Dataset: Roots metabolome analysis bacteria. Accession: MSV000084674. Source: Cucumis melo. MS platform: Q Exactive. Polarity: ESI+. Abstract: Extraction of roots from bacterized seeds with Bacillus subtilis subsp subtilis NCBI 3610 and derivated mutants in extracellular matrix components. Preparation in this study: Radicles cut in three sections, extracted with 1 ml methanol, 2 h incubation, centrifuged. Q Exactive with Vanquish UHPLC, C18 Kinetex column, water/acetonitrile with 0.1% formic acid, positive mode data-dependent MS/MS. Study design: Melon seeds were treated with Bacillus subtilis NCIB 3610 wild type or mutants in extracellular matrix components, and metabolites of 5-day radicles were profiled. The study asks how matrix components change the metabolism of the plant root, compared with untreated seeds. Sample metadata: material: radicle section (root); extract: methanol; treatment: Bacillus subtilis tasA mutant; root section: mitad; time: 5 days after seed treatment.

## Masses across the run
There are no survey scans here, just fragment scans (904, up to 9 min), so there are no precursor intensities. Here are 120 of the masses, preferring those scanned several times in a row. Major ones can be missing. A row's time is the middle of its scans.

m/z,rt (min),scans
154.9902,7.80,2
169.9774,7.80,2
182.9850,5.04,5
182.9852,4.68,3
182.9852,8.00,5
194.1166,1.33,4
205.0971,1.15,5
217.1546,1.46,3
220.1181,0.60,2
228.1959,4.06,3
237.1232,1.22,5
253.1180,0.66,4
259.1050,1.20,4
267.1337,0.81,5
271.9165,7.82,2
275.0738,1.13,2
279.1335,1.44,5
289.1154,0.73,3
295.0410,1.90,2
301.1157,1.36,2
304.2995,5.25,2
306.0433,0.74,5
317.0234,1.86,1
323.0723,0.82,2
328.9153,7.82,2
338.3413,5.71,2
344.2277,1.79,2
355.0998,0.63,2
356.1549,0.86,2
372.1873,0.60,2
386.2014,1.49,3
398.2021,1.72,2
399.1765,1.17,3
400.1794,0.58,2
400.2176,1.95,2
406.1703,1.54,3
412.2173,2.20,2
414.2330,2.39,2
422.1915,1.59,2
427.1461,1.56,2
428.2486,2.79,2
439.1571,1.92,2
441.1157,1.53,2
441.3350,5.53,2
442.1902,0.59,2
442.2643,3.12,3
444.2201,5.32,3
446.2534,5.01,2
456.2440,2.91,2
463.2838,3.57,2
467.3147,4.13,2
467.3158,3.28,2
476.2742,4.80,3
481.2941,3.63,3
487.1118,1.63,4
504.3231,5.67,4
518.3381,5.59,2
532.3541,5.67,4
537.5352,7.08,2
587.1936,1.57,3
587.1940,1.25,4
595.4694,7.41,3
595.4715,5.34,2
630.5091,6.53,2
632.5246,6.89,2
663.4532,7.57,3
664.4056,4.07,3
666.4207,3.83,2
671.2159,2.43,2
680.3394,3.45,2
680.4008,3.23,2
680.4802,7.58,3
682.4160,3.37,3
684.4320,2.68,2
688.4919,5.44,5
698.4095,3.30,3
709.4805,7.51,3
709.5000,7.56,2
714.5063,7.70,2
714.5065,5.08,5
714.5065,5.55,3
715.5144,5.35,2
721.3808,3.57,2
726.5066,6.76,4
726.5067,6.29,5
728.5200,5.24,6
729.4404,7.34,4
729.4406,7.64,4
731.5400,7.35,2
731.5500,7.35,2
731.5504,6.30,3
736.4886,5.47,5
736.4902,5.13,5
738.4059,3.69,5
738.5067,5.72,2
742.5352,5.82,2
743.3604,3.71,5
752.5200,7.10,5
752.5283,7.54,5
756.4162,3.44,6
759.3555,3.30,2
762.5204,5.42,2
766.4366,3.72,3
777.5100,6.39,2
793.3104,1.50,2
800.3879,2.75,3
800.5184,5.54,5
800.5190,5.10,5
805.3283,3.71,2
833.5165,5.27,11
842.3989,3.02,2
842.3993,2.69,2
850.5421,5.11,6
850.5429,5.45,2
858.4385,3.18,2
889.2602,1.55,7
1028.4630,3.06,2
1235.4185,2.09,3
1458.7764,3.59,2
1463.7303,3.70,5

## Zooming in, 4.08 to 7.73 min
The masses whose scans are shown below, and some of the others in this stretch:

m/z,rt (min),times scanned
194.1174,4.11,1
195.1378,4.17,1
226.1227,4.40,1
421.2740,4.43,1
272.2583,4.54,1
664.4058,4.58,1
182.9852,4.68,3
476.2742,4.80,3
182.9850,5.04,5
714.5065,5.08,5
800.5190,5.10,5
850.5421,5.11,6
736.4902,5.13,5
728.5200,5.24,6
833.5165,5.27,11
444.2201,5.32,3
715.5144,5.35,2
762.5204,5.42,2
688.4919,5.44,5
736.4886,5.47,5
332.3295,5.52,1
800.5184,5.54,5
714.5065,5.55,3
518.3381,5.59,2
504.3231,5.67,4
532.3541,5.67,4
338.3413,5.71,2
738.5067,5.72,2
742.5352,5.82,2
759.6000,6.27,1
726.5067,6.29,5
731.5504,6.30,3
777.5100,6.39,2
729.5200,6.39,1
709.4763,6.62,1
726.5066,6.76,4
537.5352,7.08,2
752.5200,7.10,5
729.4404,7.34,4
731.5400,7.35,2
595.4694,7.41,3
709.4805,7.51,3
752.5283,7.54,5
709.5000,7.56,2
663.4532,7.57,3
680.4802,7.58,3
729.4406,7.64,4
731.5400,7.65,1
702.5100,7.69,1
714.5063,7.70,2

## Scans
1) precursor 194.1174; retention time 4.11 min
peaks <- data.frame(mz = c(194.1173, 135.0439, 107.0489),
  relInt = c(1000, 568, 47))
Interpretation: Composition C11H16NO2+; not identified further. Confidence 0.99.
Peaks:
  107.0489 = C7H7O+ (loss of C4H9NO)
  135.0439 = C8H7O2+ (loss of C3H9N)
  194.1173 = precursor

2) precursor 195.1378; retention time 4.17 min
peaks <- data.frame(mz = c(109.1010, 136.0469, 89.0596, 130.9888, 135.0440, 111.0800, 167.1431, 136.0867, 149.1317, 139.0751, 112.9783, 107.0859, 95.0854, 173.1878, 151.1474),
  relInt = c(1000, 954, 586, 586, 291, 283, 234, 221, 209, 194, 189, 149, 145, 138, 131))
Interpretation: Composition C12H19O2+; not identified further. Confidence 1.00.
Peaks:
  95.0854 = C7H11+ (loss of C5H8O2)
  107.0859 = C8H11+ (loss of C4H8O2)
  109.1010 = C8H13+ (loss of C4H6O2)
  111.0800 = C7H11O+ (loss of C5H8O)
  139.0751 = C8H11O2+ (loss of C4H8)
  149.1317 = C11H17+ (loss of CH2O2)
  151.1474 = C11H19+ (loss of CO2)
  167.1431 = C11H19O+ (loss of CO)

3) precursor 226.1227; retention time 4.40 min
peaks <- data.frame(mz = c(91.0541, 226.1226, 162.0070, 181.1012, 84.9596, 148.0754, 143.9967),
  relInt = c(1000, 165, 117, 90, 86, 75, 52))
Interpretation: Composition C15H16NO+; not identified further. Confidence 1.00.
Peaks:
  91.0541 = C7H7+ (loss of C8H9NO)
  148.0754 = C9H10NO+ (loss of C6H6)
  181.1012 = C14H13+ (loss of CH3NO)
  226.1226 = precursor

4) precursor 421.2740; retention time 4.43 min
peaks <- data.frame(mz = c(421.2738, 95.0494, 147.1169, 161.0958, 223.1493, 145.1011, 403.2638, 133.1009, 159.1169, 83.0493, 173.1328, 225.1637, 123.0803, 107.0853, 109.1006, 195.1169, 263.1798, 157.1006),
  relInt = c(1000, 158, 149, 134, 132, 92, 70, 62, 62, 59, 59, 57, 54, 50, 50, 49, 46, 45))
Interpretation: Composition C28H37O3+; not identified further. Confidence 0.99.
Peaks:
  83.0493 = C5H7O+
  95.0494 = C6H7O+
  107.0853 = C8H11+
  109.1006 = C8H13+
  123.0803 = C8H11O+
  133.1009 = C10H13+
  145.1011 = C11H13+
  147.1169 = C11H15+
  157.1006 = C12H13+
  159.1169 = C12H15+
  161.0958 = C11H13O+
  173.1328 = C13H17+
  195.1169 = C15H15+
  225.1637 = C17H21+ (loss of C11H16O3)
  263.1798 = C20H23+ (loss of C8H14O3)
  403.2638 = C28H35O2+ (loss of H2O)
  421.2738 = precursor

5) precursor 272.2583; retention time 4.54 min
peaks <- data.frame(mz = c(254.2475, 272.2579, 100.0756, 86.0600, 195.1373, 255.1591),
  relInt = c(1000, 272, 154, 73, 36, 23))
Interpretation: C16H34NO2+; most likely C16H33NO2 as [M+H]+. No structure assigned. Confidence 0.80.
Chance of each structure for C16H33NO2 [M+H]+:
  0.11 CCCCCCCCCCCCN1CCOC(O)C1 (in silico)
  0.89 something else
Peaks:
  86.0600 = C4H8NO+ (loss of C12H26O)
  100.0756 = C5H10NO+ (loss of C11H24O)
  254.2475 = C16H32NO+ (loss of H2O)
  272.2579 = precursor

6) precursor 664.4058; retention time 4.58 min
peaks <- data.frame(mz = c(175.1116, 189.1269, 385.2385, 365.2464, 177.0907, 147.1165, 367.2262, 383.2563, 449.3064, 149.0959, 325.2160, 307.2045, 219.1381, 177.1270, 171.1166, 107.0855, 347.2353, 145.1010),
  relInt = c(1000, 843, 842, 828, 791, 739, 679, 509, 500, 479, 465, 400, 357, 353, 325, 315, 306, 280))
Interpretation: C36H58NO10+; most likely C36H54O10 as [M+NH4]+. No structure assigned. Confidence 0.92. Likely class: Steroids and steroid derivatives.
Peaks:
  107.0855 = C8H11+
  145.1010 = C11H13+
  147.1165 = C11H15+
  149.0959 = C10H13O+
  171.1166 = C13H15+
  175.1116 = C12H15O+
  177.0907 = C11H13O2+
  177.1270 = C12H17O+
  189.1269 = C13H17O+
  219.1381 = C14H19O2+
  307.2045 = C22H27O+
  325.2160 = C22H29O2+
  365.2464 = C25H33O2+
  367.2262 = C24H31O3+

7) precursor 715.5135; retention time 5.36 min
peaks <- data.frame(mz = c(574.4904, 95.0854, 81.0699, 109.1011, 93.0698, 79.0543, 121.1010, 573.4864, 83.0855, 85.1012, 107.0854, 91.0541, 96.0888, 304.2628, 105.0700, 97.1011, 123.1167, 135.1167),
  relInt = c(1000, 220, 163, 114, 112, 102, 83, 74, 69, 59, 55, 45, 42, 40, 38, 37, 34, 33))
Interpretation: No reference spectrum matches. No confident formula. Low-mass fragments fit 121.1010 C9H13+, 109.1011 C8H13+, 107.0854 C8H11+, 95.0854 C7H11+, 93.0698 C7H9+, 85.1012 C6H13+, 83.0855 C6H11+, 81.0699 C6H9+, 79.0543 C6H7+.

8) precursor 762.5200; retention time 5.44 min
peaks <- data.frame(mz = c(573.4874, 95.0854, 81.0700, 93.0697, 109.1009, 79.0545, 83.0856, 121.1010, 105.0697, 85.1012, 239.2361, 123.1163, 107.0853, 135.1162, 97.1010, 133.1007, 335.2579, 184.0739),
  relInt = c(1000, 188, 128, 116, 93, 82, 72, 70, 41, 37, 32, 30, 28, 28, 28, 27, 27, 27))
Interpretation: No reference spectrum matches. No confident formula. Low-mass fragments fit 121.1010 C9H13+, 109.1009 C8H13+, 95.0854 C7H11+, 93.0697 C7H9+, 83.0856 C6H11+, 81.0700 C6H9+, 79.0545 C6H7+.

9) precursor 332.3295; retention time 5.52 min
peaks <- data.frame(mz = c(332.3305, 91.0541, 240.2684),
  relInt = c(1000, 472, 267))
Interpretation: [M]+ of C23H42N; a weak lead is Benzyl-dimethyl-tetradecylammonium, CCCCCCCCCCCCCC[N+](C)(C)Cc1ccccc1 or something close to it. A better scan would help confirm this. Confidence 0.68.
Chance of each structure:
  0.46 Benzyl-dimethyl-tetradecylammonium, CCCCCCCCCCCCCC[N+](C)(C)Cc1ccccc1 as [M]+
  0.03 N-benzylhexadecan-1-amine, CCCCCCCCCCCCCCCCNCc1ccccc1 as [M+H]+
  0.51 something else
Peaks:
  91.0541 = C7H7+
  240.2684 = C16H34N+ (loss of C7H8)
  332.3305 = precursor

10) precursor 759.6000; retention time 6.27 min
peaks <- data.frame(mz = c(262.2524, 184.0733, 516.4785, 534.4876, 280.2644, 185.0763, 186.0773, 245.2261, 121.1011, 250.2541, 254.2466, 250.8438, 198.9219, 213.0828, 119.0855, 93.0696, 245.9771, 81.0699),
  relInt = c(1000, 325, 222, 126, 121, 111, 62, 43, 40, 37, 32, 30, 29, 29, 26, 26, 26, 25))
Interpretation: A weak lead: PC O-34:3, C42H80NO7P, [M+NH4]+. Confidence 0.58.
Peaks:
  121.1011 = C9H13+
  184.0733 = C5H15NO4P+
  245.2261 = C18H29+
  262.2524 = C18H32N+
  516.4785 = C34H62NO2+
  534.4876 = C34H64NO3+

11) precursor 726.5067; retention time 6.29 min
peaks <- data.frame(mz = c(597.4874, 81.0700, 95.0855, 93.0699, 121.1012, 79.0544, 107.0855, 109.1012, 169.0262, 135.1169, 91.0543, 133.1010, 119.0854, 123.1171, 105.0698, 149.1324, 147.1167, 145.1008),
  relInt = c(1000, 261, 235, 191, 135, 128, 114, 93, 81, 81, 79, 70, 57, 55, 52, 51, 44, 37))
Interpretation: [M+NH4]+ of C40H69O8P; a weak lead is CCC=CCC=CCC=CCCCCCCCC(=O)OC(COC(=O)CCCCCCCC=CCC=CCCCCC)COP(=O)(O)OC or something close to it. Confidence 0.66. Likely class: Glycerophospholipids.
Peaks:
  79.0544 = C6H7+
  81.0700 = C6H9+
  91.0543 = C7H7+
  93.0699 = C7H9+
  95.0855 = C7H11+
  105.0698 = C8H9+
  107.0855 = C8H11+
  109.1012 = C8H13+
  119.0854 = C9H11+
  121.1012 = C9H13+
  123.1171 = C9H15+
  133.1010 = C10H13+
  135.1169 = C10H15+
  147.1167 = C11H15+
  149.1324 = C11H17+
  169.0262 = C4H10O5P+
  597.4874 = C39H65O4+

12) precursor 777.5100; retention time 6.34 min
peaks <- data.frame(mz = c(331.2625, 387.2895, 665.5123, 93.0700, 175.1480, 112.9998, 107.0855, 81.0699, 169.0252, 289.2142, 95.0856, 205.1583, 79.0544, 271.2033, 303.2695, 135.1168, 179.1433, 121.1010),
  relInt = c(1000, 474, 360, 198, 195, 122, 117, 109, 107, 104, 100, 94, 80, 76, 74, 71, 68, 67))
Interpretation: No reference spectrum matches. No confident formula. Low-mass fragments fit 135.1168 C10H15+, 121.1010 C9H13+, 107.0855 C8H11+, 95.0856 C7H11+, 93.0700 C7H9+, 81.0699 C6H9+, 79.0544 C6H7+.

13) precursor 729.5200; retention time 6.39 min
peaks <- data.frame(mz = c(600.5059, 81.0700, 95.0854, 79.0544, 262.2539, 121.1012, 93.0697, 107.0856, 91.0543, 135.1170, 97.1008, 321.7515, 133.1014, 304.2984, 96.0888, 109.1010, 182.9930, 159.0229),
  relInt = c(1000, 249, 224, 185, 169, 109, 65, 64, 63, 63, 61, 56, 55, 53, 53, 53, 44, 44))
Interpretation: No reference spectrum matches. No confident formula. Low-mass fragments fit 135.1170 C10H15+, 133.1014 C10H13+, 121.1012 C9H13+, 109.1010 C8H13+, 107.0856 C8H11+, 97.1008 C7H13+, 95.0854 C7H11+, 93.0697 C7H9+, 91.0543 C7H7+, 81.0700 C6H9+, 79.0544 C6H7+.

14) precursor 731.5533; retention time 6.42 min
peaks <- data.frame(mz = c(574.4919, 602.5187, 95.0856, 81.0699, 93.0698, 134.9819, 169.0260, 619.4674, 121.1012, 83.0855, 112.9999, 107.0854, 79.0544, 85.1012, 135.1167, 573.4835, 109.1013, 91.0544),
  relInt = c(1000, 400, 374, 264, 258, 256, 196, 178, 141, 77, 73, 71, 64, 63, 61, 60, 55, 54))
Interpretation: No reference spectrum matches. No confident formula. Low-mass fragments fit 135.1167 C10H15+, 121.1012 C9H13+, 109.1013 C8H13+, 107.0854 C8H11+, 95.0856 C7H11+, 93.0698 C7H9+, 91.0544 C7H7+, 85.1012 C6H13+, 83.0855 C6H11+, 81.0699 C6H9+, 79.0544 C6H7+.

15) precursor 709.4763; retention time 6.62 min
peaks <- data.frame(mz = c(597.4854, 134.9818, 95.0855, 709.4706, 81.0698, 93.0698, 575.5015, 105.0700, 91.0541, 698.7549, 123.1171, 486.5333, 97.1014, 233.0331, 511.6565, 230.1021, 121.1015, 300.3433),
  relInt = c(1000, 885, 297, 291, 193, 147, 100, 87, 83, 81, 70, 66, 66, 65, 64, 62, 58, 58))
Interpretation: C38H71NaO8P+; most likely C38H71O8P as [M+Na]+. No structure assigned. Confidence 0.95. Likely class: Glycerophospholipids.
Peaks:
  81.0698 = C6H9+
  91.0541 = C7H7+
  93.0698 = C7H9+
  95.0855 = C7H11+
  97.1014 = C7H13+
  105.0700 = C8H9+
  121.1015 = C9H13+
  123.1171 = C9H15+
  134.9818 = CH5NaO4P+
  709.4706 = precursor

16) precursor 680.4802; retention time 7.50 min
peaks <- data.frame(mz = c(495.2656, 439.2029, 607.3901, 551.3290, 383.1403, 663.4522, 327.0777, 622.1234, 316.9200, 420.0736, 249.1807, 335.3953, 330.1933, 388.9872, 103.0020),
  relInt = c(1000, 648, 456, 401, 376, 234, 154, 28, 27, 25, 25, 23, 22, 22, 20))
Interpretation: Likely Tris(2,4-di-tert-butylphenyl)phosphate, CC(C)(C)c1ccc(OP(=O)(Oc2ccc(C(C)(C)C)cc2C(C)(C)C)Oc2ccc(C(C)(C)C)cc2C(C)(C)C)c(C(C)(C)C)c1 (C42H63O4P, [M+NH4]+). Confidence 0.84. Likely class: Organic phosphoric acids and derivatives.
Chance of each structure for C42H63O4P [M+NH4]+:
  0.84 Tris(2,4-di-tert-butylphenyl)phosphate, CC(C)(C)c1ccc(OP(=O)(Oc2ccc(C(C)(C)C)cc2C(C)(C)C)Oc2ccc(C(C)(C)C)cc2C(C)(C)C)c(C(C)(C)C)c1
  0.16 something else
Peaks:
  327.0777 = C18H16O4P+
  383.1403 = C22H24O4P+
  439.2029 = C26H32O4P+
  495.2656 = C30H40O4P+ (loss of C12H27N)
  551.3290 = C34H48O4P+ (loss of C8H19N)
  607.3901 = C38H56O4P+ (loss of C4H11N)
  663.4522 = C42H64O4P+ (loss of NH3)

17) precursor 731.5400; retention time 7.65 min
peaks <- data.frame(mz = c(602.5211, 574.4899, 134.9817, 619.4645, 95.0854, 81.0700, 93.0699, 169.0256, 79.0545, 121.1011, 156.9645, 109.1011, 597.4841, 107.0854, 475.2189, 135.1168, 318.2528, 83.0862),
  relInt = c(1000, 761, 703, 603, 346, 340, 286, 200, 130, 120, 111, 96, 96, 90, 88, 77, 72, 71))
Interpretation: Tentative composition C40H77NO8P+. What was isolated is the M+1 isotope of that ion.

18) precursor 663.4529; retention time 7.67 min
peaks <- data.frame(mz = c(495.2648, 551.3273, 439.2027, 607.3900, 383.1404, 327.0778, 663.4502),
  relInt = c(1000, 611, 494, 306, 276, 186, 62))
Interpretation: Elutes with scan 16, and together they fit one molecule, C42H63O4P, as [M+NH4]+ there and [M+H]+ here. Level 2: Tris(2,4-di-tert-butylphenyl)phosphate | C42H63O4P | [M+H]+ | CC(C)(C)c1ccc(OP(=O)(Oc2ccc(C(C)(C)C)cc2C(C)(C)C)Oc2ccc(C(C)(C)C)cc2C(C)(C)C)c(C(C)(C)C)c1.
Peaks:
  383.1404 = C22H24O4P+
  439.2027 = C26H32O4P+
  495.2648 = C30H40O4P+ (loss of C12H24)
  551.3273 = C34H48O4P+ (loss of C8H16)
  607.3900 = C38H56O4P+ (loss of C4H8)
  663.4502 = precursor

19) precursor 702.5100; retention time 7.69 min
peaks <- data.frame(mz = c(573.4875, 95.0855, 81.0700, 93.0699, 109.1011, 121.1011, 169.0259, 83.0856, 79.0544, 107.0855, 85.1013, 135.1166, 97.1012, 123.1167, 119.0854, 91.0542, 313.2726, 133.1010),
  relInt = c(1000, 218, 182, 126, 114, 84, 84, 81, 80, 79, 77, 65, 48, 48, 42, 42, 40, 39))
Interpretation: [M+NH4]+ of C38H69O8P; a weak lead is CCC=CCC=CCC=CCCCCCCCC(=O)OC(COC(=O)CCCCCCCCCCCCCCC)COP(=O)(O)OC or something close to it. Confidence 0.62. Likely class: Glycerophospholipids.
Peaks:
  79.0544 = C6H7+
  81.0700 = C6H9+
  83.0856 = C6H11+
  85.1013 = C6H13+
  91.0542 = C7H7+
  93.0699 = C7H9+
  95.0855 = C7H11+
  97.1012 = C7H13+
  107.0855 = C8H11+
  109.1011 = C8H13+
  119.0854 = C9H11+
  121.1011 = C9H13+
  123.1167 = C9H15+
  135.1166 = C10H15+
  169.0259 = C4H10O5P+
  573.4875 = C37H65O4+

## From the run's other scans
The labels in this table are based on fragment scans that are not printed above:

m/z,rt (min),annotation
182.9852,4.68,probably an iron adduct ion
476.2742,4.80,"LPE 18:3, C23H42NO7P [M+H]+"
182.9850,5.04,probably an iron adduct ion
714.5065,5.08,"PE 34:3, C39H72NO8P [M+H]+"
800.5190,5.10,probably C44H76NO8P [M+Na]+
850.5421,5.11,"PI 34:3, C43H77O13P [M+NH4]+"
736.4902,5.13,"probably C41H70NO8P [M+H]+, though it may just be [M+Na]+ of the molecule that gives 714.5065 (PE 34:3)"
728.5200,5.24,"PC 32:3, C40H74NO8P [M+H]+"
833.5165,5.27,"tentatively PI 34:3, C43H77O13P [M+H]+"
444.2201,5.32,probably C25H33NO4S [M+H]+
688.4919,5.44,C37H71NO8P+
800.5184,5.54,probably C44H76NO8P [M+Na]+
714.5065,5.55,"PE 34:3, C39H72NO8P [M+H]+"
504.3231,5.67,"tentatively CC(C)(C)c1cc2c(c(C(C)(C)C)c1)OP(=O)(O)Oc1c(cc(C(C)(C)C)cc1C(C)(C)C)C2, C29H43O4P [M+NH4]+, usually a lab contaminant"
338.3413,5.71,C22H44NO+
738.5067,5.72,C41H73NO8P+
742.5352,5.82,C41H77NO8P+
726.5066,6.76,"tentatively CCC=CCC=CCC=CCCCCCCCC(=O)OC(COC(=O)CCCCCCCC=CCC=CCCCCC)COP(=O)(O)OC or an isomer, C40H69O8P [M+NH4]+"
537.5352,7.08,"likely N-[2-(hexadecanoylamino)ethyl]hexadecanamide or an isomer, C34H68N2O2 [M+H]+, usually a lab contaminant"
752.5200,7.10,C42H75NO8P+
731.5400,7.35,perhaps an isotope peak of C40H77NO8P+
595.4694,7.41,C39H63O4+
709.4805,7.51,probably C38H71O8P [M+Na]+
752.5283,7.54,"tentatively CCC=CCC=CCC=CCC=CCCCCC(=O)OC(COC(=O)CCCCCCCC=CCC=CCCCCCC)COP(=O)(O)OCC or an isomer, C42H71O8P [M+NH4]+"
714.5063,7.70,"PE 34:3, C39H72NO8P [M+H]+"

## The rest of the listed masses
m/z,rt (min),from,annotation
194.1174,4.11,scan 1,C11H16NO2+
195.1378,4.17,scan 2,C12H19O2+
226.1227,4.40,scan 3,C15H16NO+
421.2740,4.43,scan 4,C28H37O3+
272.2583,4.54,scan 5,probably C16H33NO2 [M+H]+
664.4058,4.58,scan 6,probably C36H54O10 [M+NH4]+
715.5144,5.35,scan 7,unassigned
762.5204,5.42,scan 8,unassigned
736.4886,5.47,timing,probably [M+Na]+ of the molecule that gives 714.5065 (PE 34:3)
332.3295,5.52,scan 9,"tentatively Benzyl-dimethyl-tetradecylammonium or an isomer, C23H42N [M]+, usually a lab contaminant"
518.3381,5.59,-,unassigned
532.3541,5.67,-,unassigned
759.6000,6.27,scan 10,"tentatively PC O-34:3, C42H80NO7P [M+NH4]+"
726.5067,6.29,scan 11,"tentatively CCC=CCC=CCC=CCCCCCCCC(=O)OC(COC(=O)CCCCCCCC=CCC=CCCCCC)COP(=O)(O)OC or an isomer, C40H69O8P [M+NH4]+"
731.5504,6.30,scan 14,unassigned
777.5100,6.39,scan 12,unassigned
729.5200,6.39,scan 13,unassigned
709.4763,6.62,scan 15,probably C38H71O8P [M+Na]+
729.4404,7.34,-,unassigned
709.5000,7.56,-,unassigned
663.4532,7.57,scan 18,"putatively Tris(2,4-di-tert-butylphenyl)phosphate, C42H63O4P [M+H]+, usually a lab contaminant"
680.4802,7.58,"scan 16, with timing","probably [M+NH4]+ of the molecule that gives 663.4532 (putatively Tris(2,4-di-tert-butylphenyl)phosphate), usually a lab contaminant"
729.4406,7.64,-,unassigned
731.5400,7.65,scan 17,perhaps an isotope peak of C40H77NO8P+
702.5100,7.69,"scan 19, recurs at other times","tentatively CCC=CCC=CCC=CCCCCCCCC(=O)OC(COC(=O)CCCCCCCCCCCCCCC)COP(=O)(O)OC or an isomer, C38H69O8P [M+NH4]+ (perhaps background, or a peak's tail)"

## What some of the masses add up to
- At 5.55 min, 2 masses probably come from one molecule, PE 34:3 (C39H72NO8P): 714.5065 [M+H]+ and 736.4886 [M+Na]+.
- At 7.57 min, 2 masses probably come from one molecule, putatively Tris(2,4-di-tert-butylphenyl)phosphate (C42H63O4P), usually a lab contaminant: 663.4532 [M+H]+ and 680.4802 [M+NH4]+.